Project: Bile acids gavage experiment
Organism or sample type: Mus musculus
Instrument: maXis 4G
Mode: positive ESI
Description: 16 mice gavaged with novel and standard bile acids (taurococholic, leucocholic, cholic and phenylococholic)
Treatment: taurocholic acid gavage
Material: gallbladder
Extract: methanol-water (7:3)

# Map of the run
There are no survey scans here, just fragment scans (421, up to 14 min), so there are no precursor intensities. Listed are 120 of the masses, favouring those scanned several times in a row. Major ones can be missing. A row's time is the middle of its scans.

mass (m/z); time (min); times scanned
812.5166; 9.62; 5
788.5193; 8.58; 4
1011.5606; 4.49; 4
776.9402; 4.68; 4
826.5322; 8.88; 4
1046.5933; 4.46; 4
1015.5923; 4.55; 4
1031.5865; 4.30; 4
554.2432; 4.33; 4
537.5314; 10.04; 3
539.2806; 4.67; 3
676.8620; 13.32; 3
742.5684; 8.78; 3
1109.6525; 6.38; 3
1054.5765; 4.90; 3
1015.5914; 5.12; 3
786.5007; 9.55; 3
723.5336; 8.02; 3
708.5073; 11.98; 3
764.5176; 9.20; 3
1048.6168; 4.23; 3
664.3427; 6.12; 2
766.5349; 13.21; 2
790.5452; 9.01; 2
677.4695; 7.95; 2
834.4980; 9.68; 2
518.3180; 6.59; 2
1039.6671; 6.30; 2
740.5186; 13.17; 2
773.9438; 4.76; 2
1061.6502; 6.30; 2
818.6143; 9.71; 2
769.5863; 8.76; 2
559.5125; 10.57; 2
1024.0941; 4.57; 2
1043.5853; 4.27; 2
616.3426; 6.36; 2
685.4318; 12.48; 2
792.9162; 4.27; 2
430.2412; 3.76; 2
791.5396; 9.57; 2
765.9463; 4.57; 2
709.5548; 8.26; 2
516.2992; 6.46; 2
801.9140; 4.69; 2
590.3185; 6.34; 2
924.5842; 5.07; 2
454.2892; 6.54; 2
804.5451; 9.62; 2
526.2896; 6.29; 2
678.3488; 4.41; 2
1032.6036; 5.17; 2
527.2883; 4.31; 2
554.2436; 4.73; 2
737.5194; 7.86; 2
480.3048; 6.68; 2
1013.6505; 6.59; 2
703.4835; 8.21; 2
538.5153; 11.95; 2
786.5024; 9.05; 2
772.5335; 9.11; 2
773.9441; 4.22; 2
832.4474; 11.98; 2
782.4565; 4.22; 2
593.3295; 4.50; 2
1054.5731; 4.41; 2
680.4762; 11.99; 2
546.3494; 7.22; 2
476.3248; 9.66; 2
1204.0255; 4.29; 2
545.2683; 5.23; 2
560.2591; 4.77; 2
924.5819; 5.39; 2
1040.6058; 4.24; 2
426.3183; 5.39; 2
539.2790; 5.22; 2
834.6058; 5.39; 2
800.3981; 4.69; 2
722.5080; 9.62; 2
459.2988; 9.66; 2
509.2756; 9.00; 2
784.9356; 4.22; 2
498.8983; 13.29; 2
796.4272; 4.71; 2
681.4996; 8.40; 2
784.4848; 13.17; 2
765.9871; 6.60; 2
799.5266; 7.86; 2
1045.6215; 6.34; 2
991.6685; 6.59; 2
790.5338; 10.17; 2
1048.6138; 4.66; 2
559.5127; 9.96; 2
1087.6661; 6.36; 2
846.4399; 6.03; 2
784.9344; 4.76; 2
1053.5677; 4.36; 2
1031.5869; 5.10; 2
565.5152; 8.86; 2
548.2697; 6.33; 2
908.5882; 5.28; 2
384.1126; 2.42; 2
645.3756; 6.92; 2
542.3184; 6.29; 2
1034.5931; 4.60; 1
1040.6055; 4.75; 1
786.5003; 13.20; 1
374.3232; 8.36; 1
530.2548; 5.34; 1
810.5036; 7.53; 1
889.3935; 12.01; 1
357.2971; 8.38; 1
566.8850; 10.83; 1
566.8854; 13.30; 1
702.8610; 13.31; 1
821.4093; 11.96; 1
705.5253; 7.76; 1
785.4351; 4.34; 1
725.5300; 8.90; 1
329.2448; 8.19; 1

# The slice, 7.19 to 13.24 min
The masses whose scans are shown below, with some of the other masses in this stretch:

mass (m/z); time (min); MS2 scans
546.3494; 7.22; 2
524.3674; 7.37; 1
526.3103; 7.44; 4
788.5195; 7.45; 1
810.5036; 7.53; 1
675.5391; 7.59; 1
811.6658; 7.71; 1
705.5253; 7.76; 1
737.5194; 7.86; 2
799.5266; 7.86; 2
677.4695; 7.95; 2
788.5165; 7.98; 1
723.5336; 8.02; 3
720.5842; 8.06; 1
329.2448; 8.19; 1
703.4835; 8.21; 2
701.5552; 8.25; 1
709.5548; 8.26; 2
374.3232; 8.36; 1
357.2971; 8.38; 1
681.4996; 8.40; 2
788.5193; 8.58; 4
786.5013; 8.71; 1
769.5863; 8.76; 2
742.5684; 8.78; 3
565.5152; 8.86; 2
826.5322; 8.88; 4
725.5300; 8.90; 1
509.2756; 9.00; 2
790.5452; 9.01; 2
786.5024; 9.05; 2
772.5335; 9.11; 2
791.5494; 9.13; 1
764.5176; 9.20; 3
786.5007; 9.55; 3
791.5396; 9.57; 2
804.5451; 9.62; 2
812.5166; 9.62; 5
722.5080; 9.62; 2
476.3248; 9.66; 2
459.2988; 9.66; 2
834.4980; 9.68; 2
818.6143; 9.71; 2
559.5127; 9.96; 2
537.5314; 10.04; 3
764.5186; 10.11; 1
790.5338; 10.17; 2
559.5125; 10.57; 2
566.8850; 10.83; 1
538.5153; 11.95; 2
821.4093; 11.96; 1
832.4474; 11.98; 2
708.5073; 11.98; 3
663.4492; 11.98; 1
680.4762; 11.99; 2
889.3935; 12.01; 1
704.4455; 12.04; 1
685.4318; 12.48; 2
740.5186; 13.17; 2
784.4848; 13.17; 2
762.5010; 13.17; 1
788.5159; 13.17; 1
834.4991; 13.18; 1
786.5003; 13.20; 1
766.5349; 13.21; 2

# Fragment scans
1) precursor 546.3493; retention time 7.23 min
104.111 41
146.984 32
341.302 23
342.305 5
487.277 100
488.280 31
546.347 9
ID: LPC 18:0, C26H54NO7P, [M+Na]+ (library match). Class: lysophosphatidylcholine.
Assigned peaks: 546.347: precursor | 487.277: C23H45NaO7P+ (C3H9N lost) | 146.984: C4H4O4P+

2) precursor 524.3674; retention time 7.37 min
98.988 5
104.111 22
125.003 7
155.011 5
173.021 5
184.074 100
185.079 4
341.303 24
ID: Tentative: LPC 18:0 (C26H54NO7P, [M+H]+). Belongs to lysophosphatidylcholine.
Assigned peaks: 341.303: C21H41O3+ | 184.074: C5H15NO4P+

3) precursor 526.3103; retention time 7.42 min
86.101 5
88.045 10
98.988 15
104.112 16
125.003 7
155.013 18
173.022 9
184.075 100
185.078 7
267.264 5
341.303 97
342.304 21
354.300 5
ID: Tentatively the lipid LPS 18:0 (C24H48NO9P, [M+H]+).
Assigned peaks: 354.300: C21H40NO3+ | 341.303: C21H41O3+ | 184.075: C12H10NO+ | 173.022: C3H10O6P+

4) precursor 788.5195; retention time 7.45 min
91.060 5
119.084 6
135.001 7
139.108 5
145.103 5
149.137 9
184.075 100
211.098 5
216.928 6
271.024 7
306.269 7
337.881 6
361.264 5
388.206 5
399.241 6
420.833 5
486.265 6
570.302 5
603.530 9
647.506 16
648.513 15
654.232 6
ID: Best ion formula, uncertain: C45H75NO8P+. Likely class: Glycerophospholipids.
Assigned peaks: 648.513: C39H71NO4P+ | 647.506: C43H67O4+ | 486.265: C24H41NO7P+ | 211.098: C11H15O4+ | 184.075: C12H10NO+ | 145.103: C11H13+

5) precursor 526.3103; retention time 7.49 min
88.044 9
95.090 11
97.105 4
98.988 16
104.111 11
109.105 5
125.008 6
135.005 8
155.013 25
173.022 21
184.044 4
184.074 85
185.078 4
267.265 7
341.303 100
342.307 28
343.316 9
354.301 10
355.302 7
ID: Tentatively the lipid LPS 18:0 (C24H48NO9P, [M+H]+).
Assigned peaks: 354.301: C21H40NO3+ | 341.303: C21H41O3+ | 173.022: C3H10O6P+

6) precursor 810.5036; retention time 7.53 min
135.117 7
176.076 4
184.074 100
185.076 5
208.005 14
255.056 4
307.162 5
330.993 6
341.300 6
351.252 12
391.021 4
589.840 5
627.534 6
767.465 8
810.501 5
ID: Formula only (level 4): ion C47H73NO8P+; adduct uncertain.
Assigned peaks: 810.501: precursor | 767.465: C45H68O8P+ (C2H5N lost) | 351.252: C21H35O4+ | 184.074: C5H15NO4P+ | 135.117: C10H15+

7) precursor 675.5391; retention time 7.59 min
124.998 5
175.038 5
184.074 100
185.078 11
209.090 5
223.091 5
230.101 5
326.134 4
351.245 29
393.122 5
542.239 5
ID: [M+H]+ of SM 32:1;O2, C37H75N2O6P (rule-based lipid annotation).
Assigned peaks: 184.074: C5H15NO4P+ | 124.998: C4HN2O3+

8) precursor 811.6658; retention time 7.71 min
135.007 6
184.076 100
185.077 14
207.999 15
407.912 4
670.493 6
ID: Level 3: SM 42:3;O2 | C47H91N2O6P | [M+H]+.
Assigned peaks: 207.999: C5H7NO6P+ | 184.076: C12H10NO+

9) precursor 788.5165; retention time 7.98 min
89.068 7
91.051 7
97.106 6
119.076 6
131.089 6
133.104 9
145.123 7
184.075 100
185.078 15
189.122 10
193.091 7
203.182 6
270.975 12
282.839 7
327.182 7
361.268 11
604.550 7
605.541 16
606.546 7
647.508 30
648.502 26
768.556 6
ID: Best ion formula, uncertain: C45H75NO8P+. Likely class: Glycerophospholipids.
Assigned peaks: 647.508: C43H67O4+ | 604.550: C42H70NO+ | 145.123: C8H17O2+

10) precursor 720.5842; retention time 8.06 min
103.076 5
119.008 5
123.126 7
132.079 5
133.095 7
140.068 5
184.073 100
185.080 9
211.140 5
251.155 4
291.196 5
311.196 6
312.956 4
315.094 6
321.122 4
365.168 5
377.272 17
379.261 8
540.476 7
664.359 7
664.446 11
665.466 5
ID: ether phosphatidylcholine; PC O-32:0; C40H82NO7P; [M+H]+.
Assigned peaks: 291.196: C18H27O3+ | 185.080: C9H13O4+ | 184.073: C5H15NO4P+ | 103.076: C5H11O2+

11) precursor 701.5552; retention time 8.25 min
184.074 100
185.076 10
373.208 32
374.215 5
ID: SM 34:2;O2, C39H77N2O6P, [M+H]+; sphingomyelin by its class-specific fragments.
Assigned peaks: 184.074: C5H15NO4P+

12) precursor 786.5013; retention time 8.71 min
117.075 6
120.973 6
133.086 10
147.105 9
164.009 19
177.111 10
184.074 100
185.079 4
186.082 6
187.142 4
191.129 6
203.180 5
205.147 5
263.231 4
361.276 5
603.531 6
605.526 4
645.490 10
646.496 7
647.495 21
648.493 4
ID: Ion formula C43H74NNaO8P+; adduct and structure open. Likely class: Glycerophospholipids. This ion alone may not settle the call.
Assigned peaks: 361.276: C23H37O3+ | 203.180: C15H23+ | 191.129: C9H19O4+ | 164.009: C2H8NNaO4P+

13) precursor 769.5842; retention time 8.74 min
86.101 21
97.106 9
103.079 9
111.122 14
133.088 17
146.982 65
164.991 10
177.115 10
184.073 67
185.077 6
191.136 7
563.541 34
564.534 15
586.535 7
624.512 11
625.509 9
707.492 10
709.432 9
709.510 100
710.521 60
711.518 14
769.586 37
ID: Losses from the precursor: C3H9N to 710.521.

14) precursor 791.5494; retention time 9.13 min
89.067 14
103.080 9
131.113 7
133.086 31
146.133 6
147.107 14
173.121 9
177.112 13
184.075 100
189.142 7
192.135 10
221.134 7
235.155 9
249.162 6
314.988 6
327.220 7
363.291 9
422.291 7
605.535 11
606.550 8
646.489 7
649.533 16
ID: Tentatively the lipid PS 35:2 (C41H76NO10P, [M+NH4]+).
Assigned peaks: 422.291: C24H40NO5+ | 235.155: C11H23O5+ | 221.134: C17H17+

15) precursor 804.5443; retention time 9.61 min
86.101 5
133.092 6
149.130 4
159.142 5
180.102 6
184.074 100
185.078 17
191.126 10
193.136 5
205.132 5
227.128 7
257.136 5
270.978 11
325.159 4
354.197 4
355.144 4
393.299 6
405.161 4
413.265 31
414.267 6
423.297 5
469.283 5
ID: Fragments are those of a phosphatidylcholine. Mass fits PC 38:7, C46H78NO8P, as [M+H]+.
Assigned peaks: 413.265: C19H42O7P+ | 393.299: C24H41O4+ | 355.144: C21H24O3P+ | 227.128: C12H19O4+ | 184.074: C5H15NO4P+ | 180.102: C10H14NO2+

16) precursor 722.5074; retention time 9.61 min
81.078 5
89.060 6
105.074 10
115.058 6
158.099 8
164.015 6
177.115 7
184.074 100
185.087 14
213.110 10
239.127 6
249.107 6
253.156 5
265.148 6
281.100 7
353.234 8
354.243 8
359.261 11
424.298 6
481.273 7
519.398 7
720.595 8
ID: Best ion formula, uncertain: C41H73NO7P+. Likely class: Glycerophospholipids.
Assigned peaks: 519.398: C32H56O3P+ | 481.273: C26H42O6P+ | 424.298: C24H43NO3P+ | 253.156: C11H26O4P+ | 239.127: C13H19O4+ | 184.074: C5H15NO4P+

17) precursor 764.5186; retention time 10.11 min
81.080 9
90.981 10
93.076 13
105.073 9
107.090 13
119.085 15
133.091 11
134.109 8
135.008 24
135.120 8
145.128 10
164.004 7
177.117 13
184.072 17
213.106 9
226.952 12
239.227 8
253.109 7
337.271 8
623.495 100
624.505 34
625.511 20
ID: Ion formula C43H75NO8P+; adduct and structure open. Likely class: Glycerophospholipids.
Assigned peaks: 337.271: C21H37O3+ | 253.109: C13H17O5+ | 184.072: C5H15NO4P+ | 119.085: C9H11+

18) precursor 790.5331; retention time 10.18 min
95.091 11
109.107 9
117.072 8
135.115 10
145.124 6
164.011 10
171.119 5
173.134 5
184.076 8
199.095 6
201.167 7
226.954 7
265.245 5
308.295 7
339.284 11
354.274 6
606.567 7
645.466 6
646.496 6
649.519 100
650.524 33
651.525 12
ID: Ion formula C45H77NO8P+; adduct and structure open. Likely class: Glycerophospholipids.
Assigned peaks: 649.519: C43H69O4+ | 646.496: C39H69NO4P+ | 645.466: C39H66O5P+ | 308.295: C20H38NO+ | 184.076: C12H10NO+ | 173.134: C13H17+ | 164.011: C4H7NO4P+

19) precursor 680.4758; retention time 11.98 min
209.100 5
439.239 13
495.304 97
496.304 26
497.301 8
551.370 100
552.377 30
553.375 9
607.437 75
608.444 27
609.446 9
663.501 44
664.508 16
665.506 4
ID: Tentatively Tris(2,4-di-tert-butylphenyl)phosphate, CC(C)(C)c1ccc(OP(=O)(Oc2ccc(C(C)(C)C)cc2C(C)(C)C)Oc2ccc(C(C)(C)C)cc2C(C)(C)C)c(C(C)(C)C)c1 (C42H63O4P, [M+NH4]+). This scan alone may not settle the call.
Assigned peaks: 551.370: C35H52O3P+ | 495.304: C31H44O3P+ | 439.239: C27H36O3P+
Candidates for C42H63O4P [M+NH4]+, with the chance of each: Tris(2,4-di-tert-butylphenyl)phosphate, CC(C)(C)c1ccc(OP(=O)(Oc2ccc(C(C)(C)C)cc2C(C)(C)C)Oc2ccc(C(C)(C)C)cc2C(C)(C)C)c(C(C)(C)C)c1: 69% | other: 31%

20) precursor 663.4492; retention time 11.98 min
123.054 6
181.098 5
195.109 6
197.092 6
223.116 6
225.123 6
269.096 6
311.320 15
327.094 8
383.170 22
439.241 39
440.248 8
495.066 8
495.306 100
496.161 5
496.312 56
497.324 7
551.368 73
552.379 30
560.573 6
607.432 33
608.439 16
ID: Comes out with scan 19, and the two masses fit one molecule, C42H63O4P, as [M+NH4]+ there and [M+H]+ here. [M+H]+ of C42H63O4P; a weak lead is Tris(2,4-di-tert-butylphenyl)phosphate, CC(C)(C)c1ccc(OP(=O)(Oc2ccc(C(C)(C)C)cc2C(C)(C)C)Oc2ccc(C(C)(C)C)cc2C(C)(C)C)c(C(C)(C)C)c1 or something close to it. This scan alone may not settle the call.
Assigned peaks: 607.432: C39H60O3P+ (C3H4O lost) | 551.368: C35H52O3P+ | 495.306: C31H44O3P+ | 439.241: C27H36O3P+ | 197.092: C7H18O4P+ | 181.098: C7H18O3P+
Candidates for C42H63O4P [M+H]+, with the chance of each: Tris(2,4-di-tert-butylphenyl)phosphate, CC(C)(C)c1ccc(OP(=O)(Oc2ccc(C(C)(C)C)cc2C(C)(C)C)Oc2ccc(C(C)(C)C)cc2C(C)(C)C)c(C(C)(C)C)c1: 13% | tris(3,5-ditert-butylphenyl) phosphate, CC(C)(C)c1cc(OP(=O)(Oc2cc(C(C)(C)C)cc(C(C)(C)C)c2)Oc2cc(C(C)(C)C)cc(C(C)(C)C)c2)cc(C(C)(C)C)c1: 5% | tris(3,4-ditert-butylphenyl) phosphate, CC(C)(C)c1ccc(OP(=O)(Oc2ccc(C(C)(C)C)c(C(C)(C)C)c2)Oc2ccc(C(C)(C)C)c(C(C)(C)C)c2)cc1C(C)(C)C: 3% | tris(2,5-ditert-butylphenyl) phosphate, CC(C)(C)c1ccc(C(C)(C)C)c(OP(=O)(Oc2cc(C(C)(C)C)ccc2C(C)(C)C)Oc2cc(C(C)(C)C)ccc2C(C)(C)C)c1: 3% | other: 76%

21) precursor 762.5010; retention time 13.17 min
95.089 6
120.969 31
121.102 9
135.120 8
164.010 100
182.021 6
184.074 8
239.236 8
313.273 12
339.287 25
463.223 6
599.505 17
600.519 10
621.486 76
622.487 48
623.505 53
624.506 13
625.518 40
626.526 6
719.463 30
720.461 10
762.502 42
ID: Ion formula C41H74NNaO8P+; adduct and structure open. Likely class: Glycerophospholipids.
Assigned peaks: 762.502: precursor | 720.461: C38H68NNaO8P+ (C3H6 lost) | 719.463: C39H69NaO8P+ (C2H5N lost) | 625.518: C39H70NaO4+ | 622.487: C40H64NO4+ | 621.486: C39H66NaO4+ | 463.223: C23H37NaO6P+ | 339.287: C19H40NaO3+ | 313.273: C19H37O3+ | 239.236: C16H31O+ | 121.102: C9H13+ | 120.969: C2H2O4P+

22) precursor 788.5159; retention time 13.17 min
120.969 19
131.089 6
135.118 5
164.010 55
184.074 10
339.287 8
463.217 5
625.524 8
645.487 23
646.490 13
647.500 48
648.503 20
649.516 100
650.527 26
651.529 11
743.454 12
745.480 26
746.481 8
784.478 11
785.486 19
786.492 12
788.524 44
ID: Best ion formula, uncertain: C43H76NNaO8P+. Likely class: Glycerophospholipids.
Assigned peaks: 788.524: precursor | 745.480: C41H71NaO8P+ (C2H5N lost) | 646.490: C37H70NNaO4P+ | 625.524: C41H69O4+ | 339.287: C19H40NaO3+ | 135.118: C10H15+ | 120.969: C2H2O4P+

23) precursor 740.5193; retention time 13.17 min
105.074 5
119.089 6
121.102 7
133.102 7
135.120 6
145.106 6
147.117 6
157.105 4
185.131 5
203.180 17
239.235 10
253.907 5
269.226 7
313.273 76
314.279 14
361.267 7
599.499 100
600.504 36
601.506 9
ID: PE 36:4, C41H74NO8P, [M+H]+; phosphatidylethanolamine by its class-specific fragments. Sum composition; the individual chains are not resolved.
Assigned peaks: 313.273: C19H37O3+ | 269.226: C20H29+ | 239.235: C16H31O+ | 203.180: C15H23+ | 147.117: C11H15+ | 133.102: C10H13+ | 121.102: C9H13+

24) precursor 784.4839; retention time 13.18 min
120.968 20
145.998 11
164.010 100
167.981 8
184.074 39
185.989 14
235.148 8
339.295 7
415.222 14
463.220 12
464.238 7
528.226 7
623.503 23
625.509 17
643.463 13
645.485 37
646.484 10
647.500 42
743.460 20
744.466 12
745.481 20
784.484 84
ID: Comes out with scan 23, and the two masses fit one molecule, C41H74NO8P, as [M+H]+ there and [M+2Na-H]+ here. Without that clue: Best ion formula, uncertain: C43H72NNaO8P+.
Assigned peaks: 784.484: precursor | 647.500: C41H68NaO4+ | 463.220: C23H37NaO6P+ | 235.148: C18H19+ | 145.998: C2H6NNaO3P+ | 120.968: C2H2O4P+

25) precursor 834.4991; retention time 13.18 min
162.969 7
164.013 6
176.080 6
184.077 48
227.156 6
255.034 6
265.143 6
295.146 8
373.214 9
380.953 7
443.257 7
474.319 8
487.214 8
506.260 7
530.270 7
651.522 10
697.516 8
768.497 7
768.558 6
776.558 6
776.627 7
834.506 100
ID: Best ion formula, uncertain: C47H74NNaO8P+. This scan alone may not settle the call.
Assigned peaks: 834.506: precursor | 697.516: C45H70NaO4+ | 184.077: C12H10NO+

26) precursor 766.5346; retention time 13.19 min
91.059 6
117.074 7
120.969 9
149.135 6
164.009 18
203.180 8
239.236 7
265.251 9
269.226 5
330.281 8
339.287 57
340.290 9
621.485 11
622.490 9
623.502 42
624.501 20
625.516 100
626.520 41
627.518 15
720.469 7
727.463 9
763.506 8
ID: Fragments are those of a phosphatidylethanolamine. Mass fits PE 38:5, C43H76NO8P, as [M+H]+.
Assigned peaks: 330.281: C22H36NO+ | 269.226: C20H29+ | 265.251: C18H33O+ | 239.236: C16H31O+ | 203.180: C15H23+ | 120.969: C2H2O4P+

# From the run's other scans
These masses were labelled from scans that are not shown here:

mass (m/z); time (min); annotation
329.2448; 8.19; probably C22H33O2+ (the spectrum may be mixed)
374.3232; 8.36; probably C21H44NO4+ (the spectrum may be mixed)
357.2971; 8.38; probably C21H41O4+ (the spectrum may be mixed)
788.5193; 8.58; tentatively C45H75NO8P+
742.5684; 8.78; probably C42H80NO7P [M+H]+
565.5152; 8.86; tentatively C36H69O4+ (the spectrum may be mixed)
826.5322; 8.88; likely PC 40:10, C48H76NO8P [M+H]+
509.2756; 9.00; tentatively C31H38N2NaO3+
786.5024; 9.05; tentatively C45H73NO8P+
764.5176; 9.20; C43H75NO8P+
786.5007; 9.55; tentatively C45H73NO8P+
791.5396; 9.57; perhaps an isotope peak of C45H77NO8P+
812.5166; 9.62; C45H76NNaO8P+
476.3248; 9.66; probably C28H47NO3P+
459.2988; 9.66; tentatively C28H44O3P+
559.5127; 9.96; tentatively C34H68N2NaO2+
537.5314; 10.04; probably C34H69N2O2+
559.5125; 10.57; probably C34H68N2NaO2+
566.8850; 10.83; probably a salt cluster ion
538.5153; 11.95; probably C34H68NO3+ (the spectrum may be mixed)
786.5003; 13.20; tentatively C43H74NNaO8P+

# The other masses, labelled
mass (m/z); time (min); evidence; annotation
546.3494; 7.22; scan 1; putatively LPC 18:0, C26H54NO7P [M+Na]+
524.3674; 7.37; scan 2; tentatively LPC 18:0 or an isomer, C26H54NO7P [M+H]+
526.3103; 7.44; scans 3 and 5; tentatively LPS 18:0, C24H48NO9P [M+H]+
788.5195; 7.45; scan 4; tentatively C45H75NO8P+
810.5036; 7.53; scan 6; C47H73NO8P+
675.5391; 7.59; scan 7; SM 32:1;O2, C37H75N2O6P [M+H]+
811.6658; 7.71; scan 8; SM 42:3;O2, C47H91N2O6P [M+H]+
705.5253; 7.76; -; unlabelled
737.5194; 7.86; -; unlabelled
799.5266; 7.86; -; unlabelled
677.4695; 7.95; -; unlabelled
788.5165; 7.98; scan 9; tentatively C45H75NO8P+
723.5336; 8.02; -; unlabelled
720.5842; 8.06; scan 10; PC O-32:0, C40H82NO7P [M+H]+
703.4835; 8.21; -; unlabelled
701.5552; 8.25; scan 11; SM 34:2;O2, C39H77N2O6P [M+H]+
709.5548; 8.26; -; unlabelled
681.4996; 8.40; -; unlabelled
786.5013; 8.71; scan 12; probably C43H74NNaO8P+
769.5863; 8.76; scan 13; unlabelled
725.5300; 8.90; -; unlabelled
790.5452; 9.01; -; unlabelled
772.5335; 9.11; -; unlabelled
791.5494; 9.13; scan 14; tentatively PS 35:2, C41H76NO10P [M+NH4]+
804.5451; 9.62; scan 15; PC 38:7, C46H78NO8P [M+H]+
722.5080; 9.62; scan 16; tentatively C41H73NO7P+
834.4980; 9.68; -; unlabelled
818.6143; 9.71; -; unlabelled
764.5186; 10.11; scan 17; C43H75NO8P+
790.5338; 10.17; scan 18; C45H77NO8P+
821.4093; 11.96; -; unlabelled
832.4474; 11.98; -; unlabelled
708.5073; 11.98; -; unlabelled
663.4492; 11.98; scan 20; tentatively Tris(2,4-di-tert-butylphenyl)phosphate or an isomer, C42H63O4P [M+H]+, usually a lab contaminant
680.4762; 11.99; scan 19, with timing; probably [M+NH4]+ of the molecule that gives 663.4492 (tentatively Tris(2,4-di-tert-butylphenyl)phosphate or an isomer), usually a lab contaminant
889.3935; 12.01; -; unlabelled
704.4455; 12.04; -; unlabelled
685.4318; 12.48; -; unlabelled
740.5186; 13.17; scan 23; PE 36:4, C41H74NO8P [M+H]+
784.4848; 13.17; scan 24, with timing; tentatively C43H72NNaO8P+, though it may just be [M+2Na-H]+ of the molecule that gives 740.5186 (PE 36:4)
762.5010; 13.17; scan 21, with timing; probably [M+Na]+ of the molecule that gives 740.5186 (PE 36:4)
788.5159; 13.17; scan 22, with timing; probably [M+Na]+ of the molecule that gives 766.5349 (PE 38:5)
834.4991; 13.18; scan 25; tentatively C47H74NNaO8P+
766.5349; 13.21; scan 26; PE 38:5, C43H76NO8P [M+H]+

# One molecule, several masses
- At 11.98 min, 2 masses probably come from one molecule, tentatively Tris(2,4-di-tert-butylphenyl)phosphate or an isomer (C42H63O4P), usually a lab contaminant: 663.4492 [M+H]+ and 680.4762 [M+NH4]+.
- At 13.17 min, 2 masses probably come from one molecule, PE 36:4 (C41H74NO8P): 740.5186 [M+H]+ and 762.5010 [M+Na]+.
- At 13.21 min, 2 masses probably come from one molecule, PE 38:5 (C43H76NO8P): 766.5349 [M+H]+ and 788.5159 [M+Na]+.